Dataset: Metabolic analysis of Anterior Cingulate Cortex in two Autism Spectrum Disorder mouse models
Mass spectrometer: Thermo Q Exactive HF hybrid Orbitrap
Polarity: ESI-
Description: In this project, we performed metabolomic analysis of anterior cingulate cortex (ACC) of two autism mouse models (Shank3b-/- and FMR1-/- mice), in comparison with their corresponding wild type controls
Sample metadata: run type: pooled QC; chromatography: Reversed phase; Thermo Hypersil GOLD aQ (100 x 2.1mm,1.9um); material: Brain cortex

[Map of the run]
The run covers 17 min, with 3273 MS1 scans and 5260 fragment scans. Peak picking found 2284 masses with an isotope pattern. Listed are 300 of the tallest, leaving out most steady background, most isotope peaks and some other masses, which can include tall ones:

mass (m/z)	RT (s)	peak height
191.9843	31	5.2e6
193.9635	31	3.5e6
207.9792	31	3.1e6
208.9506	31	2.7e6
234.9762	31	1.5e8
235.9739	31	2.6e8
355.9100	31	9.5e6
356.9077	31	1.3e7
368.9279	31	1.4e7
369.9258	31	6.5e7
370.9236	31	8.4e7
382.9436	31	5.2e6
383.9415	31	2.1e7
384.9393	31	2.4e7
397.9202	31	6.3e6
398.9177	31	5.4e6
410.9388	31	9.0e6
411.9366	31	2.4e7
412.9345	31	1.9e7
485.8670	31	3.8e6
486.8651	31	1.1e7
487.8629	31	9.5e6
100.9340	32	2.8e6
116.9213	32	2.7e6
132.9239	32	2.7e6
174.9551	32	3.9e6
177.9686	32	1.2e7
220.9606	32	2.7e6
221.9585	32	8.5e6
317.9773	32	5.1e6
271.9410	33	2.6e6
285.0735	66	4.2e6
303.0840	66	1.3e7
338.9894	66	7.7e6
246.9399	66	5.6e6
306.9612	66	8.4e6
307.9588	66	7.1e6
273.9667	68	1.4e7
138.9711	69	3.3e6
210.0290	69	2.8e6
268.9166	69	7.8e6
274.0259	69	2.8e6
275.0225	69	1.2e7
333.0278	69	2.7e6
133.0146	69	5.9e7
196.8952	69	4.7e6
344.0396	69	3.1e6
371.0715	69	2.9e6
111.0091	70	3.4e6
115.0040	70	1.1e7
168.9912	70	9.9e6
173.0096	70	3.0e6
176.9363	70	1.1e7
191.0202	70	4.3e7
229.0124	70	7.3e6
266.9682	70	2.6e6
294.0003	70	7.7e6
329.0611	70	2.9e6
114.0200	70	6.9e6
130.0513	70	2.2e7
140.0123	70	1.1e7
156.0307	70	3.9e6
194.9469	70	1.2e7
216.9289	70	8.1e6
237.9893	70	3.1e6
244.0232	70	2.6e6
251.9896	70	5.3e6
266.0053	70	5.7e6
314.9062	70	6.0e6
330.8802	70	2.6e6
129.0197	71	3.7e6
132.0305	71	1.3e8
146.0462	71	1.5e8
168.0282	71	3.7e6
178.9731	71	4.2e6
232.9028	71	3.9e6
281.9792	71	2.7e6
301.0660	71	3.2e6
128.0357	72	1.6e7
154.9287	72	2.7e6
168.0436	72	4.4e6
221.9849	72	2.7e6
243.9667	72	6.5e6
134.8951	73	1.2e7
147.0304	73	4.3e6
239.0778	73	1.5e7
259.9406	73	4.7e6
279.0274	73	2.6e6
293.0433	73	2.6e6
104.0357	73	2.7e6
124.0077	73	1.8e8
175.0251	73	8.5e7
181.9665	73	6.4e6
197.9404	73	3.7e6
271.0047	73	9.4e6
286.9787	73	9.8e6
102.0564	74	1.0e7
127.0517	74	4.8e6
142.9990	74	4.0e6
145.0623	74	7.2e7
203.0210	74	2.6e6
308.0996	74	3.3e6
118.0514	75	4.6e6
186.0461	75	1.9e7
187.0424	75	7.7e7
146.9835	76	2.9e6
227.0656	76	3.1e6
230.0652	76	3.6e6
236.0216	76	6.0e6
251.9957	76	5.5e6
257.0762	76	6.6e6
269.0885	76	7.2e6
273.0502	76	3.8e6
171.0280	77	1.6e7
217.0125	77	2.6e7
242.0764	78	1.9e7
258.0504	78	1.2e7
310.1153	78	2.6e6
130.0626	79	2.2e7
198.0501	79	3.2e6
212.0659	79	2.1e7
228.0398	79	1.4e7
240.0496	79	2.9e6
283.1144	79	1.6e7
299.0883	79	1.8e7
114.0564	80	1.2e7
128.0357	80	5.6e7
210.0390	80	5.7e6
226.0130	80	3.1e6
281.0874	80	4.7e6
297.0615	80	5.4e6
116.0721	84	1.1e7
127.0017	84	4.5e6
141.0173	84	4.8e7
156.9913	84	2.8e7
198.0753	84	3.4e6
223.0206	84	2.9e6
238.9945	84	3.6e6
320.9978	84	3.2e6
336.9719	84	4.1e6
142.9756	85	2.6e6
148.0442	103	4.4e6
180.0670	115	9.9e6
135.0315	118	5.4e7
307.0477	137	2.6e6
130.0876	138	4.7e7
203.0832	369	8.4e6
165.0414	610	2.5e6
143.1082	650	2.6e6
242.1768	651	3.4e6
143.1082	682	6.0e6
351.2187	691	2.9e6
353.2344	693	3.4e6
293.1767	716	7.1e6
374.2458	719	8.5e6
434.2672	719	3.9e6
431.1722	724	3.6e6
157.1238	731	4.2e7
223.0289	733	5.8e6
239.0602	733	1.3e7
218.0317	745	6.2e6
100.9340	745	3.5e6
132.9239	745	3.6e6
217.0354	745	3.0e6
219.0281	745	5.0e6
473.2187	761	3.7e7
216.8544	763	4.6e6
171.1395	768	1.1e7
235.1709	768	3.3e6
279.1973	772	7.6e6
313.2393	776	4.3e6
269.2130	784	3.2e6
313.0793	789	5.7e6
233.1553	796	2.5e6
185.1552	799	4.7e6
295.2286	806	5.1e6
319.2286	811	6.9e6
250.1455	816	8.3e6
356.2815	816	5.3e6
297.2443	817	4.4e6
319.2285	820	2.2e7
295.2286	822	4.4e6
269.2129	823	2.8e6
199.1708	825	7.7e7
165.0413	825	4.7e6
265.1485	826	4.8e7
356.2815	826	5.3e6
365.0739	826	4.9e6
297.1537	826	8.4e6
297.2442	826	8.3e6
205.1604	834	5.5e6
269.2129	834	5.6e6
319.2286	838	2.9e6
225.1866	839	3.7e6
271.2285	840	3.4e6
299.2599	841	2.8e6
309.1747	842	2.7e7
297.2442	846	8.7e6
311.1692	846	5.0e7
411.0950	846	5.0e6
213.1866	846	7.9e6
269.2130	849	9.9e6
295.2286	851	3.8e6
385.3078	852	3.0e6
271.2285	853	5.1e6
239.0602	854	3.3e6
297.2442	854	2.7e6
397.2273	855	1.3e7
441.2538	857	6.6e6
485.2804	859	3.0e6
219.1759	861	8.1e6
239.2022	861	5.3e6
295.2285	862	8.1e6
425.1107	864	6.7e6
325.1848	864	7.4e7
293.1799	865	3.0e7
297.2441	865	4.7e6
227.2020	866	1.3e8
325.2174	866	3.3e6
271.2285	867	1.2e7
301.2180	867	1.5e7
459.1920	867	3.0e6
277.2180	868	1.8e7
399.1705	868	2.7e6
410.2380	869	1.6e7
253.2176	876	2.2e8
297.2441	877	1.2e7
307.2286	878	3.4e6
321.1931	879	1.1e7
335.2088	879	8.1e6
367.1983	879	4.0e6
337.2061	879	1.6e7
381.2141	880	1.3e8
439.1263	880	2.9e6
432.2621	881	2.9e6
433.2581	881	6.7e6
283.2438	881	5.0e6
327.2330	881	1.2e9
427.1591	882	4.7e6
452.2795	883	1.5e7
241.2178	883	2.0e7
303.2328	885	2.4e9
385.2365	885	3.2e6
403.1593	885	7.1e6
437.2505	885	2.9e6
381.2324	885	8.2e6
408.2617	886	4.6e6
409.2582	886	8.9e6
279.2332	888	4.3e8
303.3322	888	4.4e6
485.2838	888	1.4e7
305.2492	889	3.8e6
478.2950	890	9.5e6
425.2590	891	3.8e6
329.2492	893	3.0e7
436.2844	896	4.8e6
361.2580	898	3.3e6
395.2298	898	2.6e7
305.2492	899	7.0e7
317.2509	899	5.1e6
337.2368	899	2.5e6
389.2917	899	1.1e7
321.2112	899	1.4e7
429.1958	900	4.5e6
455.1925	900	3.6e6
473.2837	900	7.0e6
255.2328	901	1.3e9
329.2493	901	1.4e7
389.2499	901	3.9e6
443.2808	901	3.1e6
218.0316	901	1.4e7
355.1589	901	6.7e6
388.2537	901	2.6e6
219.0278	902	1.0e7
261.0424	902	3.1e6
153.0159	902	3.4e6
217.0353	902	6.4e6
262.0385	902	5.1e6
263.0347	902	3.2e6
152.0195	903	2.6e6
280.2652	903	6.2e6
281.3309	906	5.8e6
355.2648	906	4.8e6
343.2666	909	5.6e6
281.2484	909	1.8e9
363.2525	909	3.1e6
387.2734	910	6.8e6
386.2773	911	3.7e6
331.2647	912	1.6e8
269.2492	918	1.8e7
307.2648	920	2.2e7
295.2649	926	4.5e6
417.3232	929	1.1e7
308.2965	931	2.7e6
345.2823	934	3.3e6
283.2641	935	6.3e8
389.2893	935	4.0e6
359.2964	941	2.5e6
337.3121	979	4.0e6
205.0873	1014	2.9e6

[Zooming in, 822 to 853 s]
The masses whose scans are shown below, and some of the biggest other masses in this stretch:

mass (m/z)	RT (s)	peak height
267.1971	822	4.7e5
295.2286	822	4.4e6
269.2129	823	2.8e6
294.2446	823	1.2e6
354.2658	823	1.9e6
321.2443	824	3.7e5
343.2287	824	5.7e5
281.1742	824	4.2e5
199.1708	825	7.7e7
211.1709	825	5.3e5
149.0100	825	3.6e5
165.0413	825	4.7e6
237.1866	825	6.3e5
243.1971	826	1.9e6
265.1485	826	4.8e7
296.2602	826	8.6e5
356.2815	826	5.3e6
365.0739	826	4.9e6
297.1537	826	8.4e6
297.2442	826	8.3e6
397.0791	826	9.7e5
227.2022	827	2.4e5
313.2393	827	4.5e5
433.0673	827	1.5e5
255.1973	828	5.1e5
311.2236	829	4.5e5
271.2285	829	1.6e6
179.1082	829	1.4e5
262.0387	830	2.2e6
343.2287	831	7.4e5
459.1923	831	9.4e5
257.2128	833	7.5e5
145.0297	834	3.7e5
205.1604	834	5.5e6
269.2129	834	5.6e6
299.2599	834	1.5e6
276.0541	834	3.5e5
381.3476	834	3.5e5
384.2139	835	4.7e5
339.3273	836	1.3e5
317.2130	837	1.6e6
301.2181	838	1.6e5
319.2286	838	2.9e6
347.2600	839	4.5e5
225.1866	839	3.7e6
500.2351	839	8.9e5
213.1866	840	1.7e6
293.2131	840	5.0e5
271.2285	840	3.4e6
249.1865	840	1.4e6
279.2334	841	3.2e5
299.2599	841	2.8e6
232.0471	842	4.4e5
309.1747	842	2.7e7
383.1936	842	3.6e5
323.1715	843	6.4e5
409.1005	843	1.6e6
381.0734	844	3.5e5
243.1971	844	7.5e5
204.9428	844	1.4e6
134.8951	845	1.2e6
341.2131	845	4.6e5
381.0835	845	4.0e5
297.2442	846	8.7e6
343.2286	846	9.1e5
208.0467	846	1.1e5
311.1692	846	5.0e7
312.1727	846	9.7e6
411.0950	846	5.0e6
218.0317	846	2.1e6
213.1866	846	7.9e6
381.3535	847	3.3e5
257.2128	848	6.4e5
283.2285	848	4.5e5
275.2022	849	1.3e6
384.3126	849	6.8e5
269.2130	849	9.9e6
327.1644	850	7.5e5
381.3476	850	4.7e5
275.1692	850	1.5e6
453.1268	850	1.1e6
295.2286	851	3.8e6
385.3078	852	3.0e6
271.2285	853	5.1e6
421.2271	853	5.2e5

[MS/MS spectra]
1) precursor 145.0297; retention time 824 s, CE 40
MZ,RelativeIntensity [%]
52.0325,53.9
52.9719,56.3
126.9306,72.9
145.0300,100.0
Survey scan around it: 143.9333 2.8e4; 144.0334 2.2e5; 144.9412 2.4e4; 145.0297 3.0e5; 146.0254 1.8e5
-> Best ion formula, uncertain: C9H5O2-.

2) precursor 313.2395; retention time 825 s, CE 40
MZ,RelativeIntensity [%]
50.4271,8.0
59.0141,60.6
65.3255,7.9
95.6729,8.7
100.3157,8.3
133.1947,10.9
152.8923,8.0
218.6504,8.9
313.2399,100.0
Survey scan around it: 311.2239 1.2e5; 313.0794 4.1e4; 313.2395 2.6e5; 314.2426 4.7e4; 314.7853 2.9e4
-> Composition C18H33O4-; not identified further. A better scan would help confirm this.

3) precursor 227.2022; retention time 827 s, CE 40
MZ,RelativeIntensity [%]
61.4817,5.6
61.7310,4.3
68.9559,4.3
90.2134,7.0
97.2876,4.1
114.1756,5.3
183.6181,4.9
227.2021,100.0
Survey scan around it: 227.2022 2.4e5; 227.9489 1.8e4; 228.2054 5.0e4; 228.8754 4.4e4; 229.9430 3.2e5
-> Best ion formula, uncertain: C14H27O2-. A better scan would help confirm this.

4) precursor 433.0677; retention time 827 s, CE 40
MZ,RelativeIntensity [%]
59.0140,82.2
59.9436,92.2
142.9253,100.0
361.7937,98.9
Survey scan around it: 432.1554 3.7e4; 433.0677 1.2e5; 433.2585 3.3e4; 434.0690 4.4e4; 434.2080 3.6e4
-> Reads as inorganic or metal-containing ion.

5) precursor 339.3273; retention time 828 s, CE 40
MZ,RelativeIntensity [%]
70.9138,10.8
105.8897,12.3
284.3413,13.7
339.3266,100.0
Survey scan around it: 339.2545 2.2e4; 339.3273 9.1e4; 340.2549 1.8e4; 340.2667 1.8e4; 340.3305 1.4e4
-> Best ion formula, uncertain: C22H43O2-.

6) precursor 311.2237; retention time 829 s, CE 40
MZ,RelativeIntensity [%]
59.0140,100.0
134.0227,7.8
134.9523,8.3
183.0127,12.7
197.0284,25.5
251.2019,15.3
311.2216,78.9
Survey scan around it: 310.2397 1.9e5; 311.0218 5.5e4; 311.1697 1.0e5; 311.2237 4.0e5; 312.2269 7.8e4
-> Precursor loses C2H4O2 to 251.2019. Formula candidates: C18H31O4-, score 0.65. The first would be C18H32O4 as [M-H]-.

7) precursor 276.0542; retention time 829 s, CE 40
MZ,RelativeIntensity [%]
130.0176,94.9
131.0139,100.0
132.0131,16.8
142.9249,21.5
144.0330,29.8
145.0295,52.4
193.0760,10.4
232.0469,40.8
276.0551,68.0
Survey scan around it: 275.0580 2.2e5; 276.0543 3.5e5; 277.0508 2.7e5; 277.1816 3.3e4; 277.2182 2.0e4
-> Formula candidates: C13H11ClN3O2-, score 0.13.

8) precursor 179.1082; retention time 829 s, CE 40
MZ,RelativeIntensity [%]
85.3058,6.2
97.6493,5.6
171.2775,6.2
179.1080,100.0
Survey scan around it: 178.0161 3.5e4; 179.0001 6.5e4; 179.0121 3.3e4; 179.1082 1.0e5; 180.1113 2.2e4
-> Best ion formula, uncertain: C11H15O2-. A better scan would help confirm this. The spectrum may be mixed.

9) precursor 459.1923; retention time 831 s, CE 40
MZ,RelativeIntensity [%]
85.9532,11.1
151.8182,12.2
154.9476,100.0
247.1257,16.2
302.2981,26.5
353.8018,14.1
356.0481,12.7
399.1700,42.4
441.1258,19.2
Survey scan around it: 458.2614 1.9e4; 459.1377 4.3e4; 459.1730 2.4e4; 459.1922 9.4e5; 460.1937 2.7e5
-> Precursor loses C2H4O2 to 399.1700. Formula candidates: C22H36ClN2O2S2-, score 0.09.

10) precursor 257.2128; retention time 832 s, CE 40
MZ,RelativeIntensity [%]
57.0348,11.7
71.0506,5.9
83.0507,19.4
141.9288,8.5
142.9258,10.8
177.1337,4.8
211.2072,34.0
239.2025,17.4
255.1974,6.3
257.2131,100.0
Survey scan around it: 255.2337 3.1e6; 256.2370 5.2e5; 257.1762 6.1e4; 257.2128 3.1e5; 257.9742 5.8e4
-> Composition C15H29O3-; not identified further.

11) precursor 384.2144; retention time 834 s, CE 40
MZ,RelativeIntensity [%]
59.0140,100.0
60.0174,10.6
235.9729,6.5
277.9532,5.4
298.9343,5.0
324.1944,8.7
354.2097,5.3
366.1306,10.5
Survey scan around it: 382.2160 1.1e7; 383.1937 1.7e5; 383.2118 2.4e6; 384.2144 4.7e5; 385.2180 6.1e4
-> Formula candidates: C18H30N3O6-, score 0.29.

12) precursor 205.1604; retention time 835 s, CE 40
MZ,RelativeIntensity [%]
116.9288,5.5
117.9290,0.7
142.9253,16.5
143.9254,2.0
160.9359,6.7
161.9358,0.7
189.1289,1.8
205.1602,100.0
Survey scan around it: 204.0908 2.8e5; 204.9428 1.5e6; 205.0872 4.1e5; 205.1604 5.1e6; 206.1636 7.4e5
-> Best ion formula, uncertain: C14H21O-.

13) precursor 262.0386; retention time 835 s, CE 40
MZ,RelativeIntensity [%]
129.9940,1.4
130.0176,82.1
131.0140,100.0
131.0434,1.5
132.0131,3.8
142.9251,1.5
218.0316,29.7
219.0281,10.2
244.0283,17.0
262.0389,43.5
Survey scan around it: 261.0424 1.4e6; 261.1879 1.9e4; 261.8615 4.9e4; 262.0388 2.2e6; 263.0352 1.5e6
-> Reads as metal adduct ion.

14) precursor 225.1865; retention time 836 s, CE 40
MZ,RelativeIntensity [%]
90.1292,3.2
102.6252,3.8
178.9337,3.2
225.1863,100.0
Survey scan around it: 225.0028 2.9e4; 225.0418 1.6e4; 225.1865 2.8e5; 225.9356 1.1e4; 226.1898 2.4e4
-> Best ion formula, uncertain: C14H25O2-. A better scan would help confirm this.

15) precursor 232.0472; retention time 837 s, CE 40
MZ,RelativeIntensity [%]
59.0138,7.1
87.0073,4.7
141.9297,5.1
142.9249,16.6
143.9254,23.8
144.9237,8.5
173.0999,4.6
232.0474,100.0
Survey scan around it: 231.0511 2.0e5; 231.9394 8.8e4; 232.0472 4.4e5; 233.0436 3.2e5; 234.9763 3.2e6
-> Reads as inorganic or metal-containing ion.

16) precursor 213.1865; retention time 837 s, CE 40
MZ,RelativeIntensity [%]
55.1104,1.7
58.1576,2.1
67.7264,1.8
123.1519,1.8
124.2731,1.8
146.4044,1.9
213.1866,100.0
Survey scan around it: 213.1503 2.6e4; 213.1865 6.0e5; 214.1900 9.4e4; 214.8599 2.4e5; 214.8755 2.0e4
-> Best ion formula, uncertain: C13H25O2-. A better scan would help confirm this.

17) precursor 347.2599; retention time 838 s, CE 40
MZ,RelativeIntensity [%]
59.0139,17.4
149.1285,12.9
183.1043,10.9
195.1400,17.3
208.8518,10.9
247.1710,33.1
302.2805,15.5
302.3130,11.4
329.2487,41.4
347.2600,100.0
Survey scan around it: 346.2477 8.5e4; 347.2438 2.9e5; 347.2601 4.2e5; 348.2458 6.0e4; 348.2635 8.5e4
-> Precursor loses H2O to 329.2487. Likely formula C22H36O3 ([M-H]-, ion C22H35O3-).

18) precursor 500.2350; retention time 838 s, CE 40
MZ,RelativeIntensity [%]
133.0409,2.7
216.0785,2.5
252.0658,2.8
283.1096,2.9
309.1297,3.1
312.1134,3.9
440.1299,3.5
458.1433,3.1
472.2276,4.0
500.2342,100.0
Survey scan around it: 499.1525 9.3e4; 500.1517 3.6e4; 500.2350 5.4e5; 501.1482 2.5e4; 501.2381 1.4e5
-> Likely formula C25H35N5O4S ([M-H]-, ion C25H34N5O4S-). A better scan would help confirm this.
Possible structures for C25H35N5O4S [M-H]- (probability): 0.28 CCCCC(CC)CNS(=O)(=O)c1ccc(N=Nc2c(C)c(C#N)c(O)n(CCCC)c2=O)cc1; 0.72 other

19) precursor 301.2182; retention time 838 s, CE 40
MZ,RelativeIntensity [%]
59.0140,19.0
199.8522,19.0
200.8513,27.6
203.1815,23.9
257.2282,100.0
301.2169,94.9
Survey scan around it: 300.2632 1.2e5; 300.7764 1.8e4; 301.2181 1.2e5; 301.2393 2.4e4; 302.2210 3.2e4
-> Precursor loses CO2 to 257.2282. Tentatively the lipid FA 20:5 (C20H30O2, [M-H]-).

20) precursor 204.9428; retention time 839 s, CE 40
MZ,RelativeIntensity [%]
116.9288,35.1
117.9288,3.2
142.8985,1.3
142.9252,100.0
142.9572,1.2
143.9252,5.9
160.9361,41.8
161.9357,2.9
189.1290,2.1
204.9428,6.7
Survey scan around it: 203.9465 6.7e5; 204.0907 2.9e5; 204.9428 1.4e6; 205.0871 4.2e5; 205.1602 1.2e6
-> Reads as inorganic or metal-containing ion. The spectrum may be mixed.

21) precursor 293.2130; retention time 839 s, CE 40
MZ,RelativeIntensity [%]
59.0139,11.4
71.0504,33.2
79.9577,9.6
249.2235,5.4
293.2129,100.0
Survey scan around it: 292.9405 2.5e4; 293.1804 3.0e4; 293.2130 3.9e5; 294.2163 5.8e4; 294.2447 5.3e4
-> Composition C18H29O3-; not identified further.

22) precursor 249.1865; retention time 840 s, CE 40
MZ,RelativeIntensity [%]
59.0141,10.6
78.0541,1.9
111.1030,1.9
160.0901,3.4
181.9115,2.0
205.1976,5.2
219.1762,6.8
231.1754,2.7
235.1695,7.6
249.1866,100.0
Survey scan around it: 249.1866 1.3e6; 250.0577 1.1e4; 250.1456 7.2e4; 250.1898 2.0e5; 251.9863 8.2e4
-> Precursor loses H2O to 231.1754, CH2O to 219.1762, CO2 to 205.1976. Likely formula C16H26O2 ([M-H]-, ion C16H25O2-).

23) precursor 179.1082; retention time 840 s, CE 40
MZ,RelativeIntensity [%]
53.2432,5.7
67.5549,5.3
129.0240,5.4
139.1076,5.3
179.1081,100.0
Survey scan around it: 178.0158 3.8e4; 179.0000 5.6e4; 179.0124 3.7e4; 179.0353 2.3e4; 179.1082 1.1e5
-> Best ion formula, uncertain: C11H15O2-. A better scan would help confirm this. The spectrum may be mixed.

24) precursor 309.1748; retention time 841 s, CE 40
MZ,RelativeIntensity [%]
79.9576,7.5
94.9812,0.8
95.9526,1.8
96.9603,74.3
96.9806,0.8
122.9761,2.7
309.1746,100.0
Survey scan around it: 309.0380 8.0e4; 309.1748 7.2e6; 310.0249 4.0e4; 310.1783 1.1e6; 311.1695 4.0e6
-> Likely C12-ae1s (tentative), CCCCCCCCCCCCOCCOS(=O)(=O)O or a close isomer (C14H30O5S, [M-H]-).

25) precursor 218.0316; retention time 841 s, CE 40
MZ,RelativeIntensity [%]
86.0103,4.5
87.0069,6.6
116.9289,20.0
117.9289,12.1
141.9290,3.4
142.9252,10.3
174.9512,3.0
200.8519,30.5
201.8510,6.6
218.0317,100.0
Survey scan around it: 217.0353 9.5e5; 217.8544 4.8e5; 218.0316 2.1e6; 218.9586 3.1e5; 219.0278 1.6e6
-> Reads as inorganic or metal-containing ion.

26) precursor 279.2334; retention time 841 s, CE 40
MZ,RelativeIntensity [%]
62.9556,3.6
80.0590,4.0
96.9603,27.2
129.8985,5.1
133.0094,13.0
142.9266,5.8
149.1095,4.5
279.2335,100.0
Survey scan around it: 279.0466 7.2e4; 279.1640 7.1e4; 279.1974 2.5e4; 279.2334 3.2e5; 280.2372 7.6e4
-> Best ion formula, uncertain: C18H31O2-.

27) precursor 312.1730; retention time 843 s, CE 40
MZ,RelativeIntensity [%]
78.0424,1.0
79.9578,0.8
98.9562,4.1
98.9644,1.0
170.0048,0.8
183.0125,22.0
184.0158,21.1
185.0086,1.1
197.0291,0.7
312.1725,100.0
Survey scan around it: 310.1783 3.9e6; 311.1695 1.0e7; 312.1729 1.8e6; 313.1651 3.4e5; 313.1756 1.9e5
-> Composition C17H27O3S-; not identified further. What was isolated is the M+1 isotope of that ion.

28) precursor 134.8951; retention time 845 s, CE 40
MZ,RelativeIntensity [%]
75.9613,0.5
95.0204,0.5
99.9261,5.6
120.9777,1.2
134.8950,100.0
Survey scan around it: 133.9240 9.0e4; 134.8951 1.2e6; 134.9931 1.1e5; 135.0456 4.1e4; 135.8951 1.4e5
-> Reads as inorganic or metal-containing ion.

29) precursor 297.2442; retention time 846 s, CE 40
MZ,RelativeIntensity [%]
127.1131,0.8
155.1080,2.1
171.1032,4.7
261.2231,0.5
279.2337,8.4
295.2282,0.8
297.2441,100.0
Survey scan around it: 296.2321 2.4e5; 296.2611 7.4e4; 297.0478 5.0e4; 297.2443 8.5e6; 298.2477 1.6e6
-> Composition C18H33O3-; not identified further. Class: Fatty Acyls.

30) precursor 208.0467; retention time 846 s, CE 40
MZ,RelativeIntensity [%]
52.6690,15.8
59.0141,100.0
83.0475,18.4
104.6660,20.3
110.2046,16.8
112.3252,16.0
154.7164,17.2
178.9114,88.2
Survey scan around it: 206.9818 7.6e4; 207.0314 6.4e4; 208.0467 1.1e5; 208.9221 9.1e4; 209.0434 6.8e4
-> Best ion formula, uncertain: C6H10NO7-. Some main peaks are unassigned, so the spectrum may be mixed. The spectrum may be mixed.

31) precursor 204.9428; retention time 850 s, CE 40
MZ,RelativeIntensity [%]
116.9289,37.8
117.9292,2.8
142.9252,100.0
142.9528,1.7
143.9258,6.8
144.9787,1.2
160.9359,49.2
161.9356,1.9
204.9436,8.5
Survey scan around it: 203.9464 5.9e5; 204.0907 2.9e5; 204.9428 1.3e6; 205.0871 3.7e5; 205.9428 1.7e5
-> Reads as inorganic or metal-containing ion.

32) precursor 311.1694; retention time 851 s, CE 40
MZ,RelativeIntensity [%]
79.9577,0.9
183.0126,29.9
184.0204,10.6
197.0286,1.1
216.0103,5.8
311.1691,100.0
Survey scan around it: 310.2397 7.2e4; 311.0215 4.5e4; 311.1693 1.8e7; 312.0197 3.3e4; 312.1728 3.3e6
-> Composition C17H27O3S-; not identified further. Class: Benzene and substituted derivatives.

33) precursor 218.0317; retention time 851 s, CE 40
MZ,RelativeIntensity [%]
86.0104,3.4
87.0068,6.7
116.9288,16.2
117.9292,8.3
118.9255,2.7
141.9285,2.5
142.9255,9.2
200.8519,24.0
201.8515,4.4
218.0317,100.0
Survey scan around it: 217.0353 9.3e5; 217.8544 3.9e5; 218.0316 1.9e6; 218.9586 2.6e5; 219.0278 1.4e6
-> Reads as inorganic or metal-containing ion.

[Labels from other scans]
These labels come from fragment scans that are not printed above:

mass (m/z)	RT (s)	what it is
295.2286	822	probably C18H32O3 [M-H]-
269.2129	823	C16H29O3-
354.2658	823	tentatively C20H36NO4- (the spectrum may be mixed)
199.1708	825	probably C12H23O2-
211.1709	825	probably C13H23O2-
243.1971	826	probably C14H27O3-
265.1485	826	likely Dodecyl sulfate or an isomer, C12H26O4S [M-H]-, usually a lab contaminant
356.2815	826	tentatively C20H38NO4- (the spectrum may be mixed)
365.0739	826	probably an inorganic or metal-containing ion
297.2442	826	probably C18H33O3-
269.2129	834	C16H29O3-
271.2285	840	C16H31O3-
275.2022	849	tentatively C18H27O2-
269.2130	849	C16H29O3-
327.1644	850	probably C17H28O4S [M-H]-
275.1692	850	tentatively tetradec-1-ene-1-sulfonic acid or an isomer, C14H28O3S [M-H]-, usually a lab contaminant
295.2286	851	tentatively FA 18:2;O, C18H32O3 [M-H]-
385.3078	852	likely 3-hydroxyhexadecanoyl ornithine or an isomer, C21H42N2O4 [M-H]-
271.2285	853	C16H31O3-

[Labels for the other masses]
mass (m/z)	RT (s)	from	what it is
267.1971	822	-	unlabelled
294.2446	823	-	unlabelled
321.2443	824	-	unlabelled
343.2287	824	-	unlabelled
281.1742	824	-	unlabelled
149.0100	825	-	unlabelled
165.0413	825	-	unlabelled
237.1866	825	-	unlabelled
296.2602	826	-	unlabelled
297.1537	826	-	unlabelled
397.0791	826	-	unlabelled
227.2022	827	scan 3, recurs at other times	tentatively C14H27O2- (perhaps background, or a peak's tail)
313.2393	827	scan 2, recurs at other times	probably C18H33O4- (perhaps background, or a peak's tail)
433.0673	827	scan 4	probably an inorganic or metal-containing ion
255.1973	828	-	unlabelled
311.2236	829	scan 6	unlabelled
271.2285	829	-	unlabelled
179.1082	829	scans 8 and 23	tentatively C11H15O2- (the spectrum may be mixed)
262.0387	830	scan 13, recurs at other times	probably a metal adduct ion (perhaps background, or a peak's tail)
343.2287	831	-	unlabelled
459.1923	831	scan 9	unlabelled
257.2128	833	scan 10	C15H29O3-
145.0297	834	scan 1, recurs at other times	tentatively C9H5O2- (perhaps background, or a peak's tail)
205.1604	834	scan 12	tentatively C14H21O-
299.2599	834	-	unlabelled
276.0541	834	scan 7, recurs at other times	unlabelled (perhaps background, or a peak's tail)
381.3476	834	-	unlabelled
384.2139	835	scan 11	unlabelled
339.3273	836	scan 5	tentatively C22H43O2-
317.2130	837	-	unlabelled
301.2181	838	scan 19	tentatively FA 20:5, C20H30O2 [M-H]-
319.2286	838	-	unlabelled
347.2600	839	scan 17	probably C22H36O3 [M-H]-
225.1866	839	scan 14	tentatively C14H25O2-
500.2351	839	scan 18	probably C25H35N5O4S [M-H]-
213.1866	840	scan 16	tentatively C13H25O2-
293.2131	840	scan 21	C18H29O3-
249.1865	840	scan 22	probably C16H26O2 [M-H]-
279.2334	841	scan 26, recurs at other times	tentatively C18H31O2- (perhaps background, or a peak's tail)
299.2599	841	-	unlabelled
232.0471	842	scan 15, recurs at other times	probably an inorganic or metal-containing ion (perhaps background, or a peak's tail)
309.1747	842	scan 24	likely C12-ae1s (tentative) or an isomer, C14H30O5S [M-H]-, usually a lab contaminant
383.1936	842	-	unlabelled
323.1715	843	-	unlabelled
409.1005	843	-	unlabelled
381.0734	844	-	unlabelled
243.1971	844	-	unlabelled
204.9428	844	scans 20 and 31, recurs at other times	probably an inorganic or metal-containing ion (perhaps background, or a peak's tail)
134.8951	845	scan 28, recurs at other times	probably an inorganic or metal-containing ion (perhaps background, or a peak's tail)
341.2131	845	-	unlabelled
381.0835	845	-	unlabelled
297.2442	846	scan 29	C18H33O3-
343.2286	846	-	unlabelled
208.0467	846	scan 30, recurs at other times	tentatively C6H10NO7- (the spectrum may be mixed) (perhaps background, or a peak's tail)
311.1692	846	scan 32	C17H27O3S-
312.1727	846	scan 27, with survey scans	probably an isotope peak of 311.1692
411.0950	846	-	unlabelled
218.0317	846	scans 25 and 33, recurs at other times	probably an inorganic or metal-containing ion (perhaps background, or a peak's tail)
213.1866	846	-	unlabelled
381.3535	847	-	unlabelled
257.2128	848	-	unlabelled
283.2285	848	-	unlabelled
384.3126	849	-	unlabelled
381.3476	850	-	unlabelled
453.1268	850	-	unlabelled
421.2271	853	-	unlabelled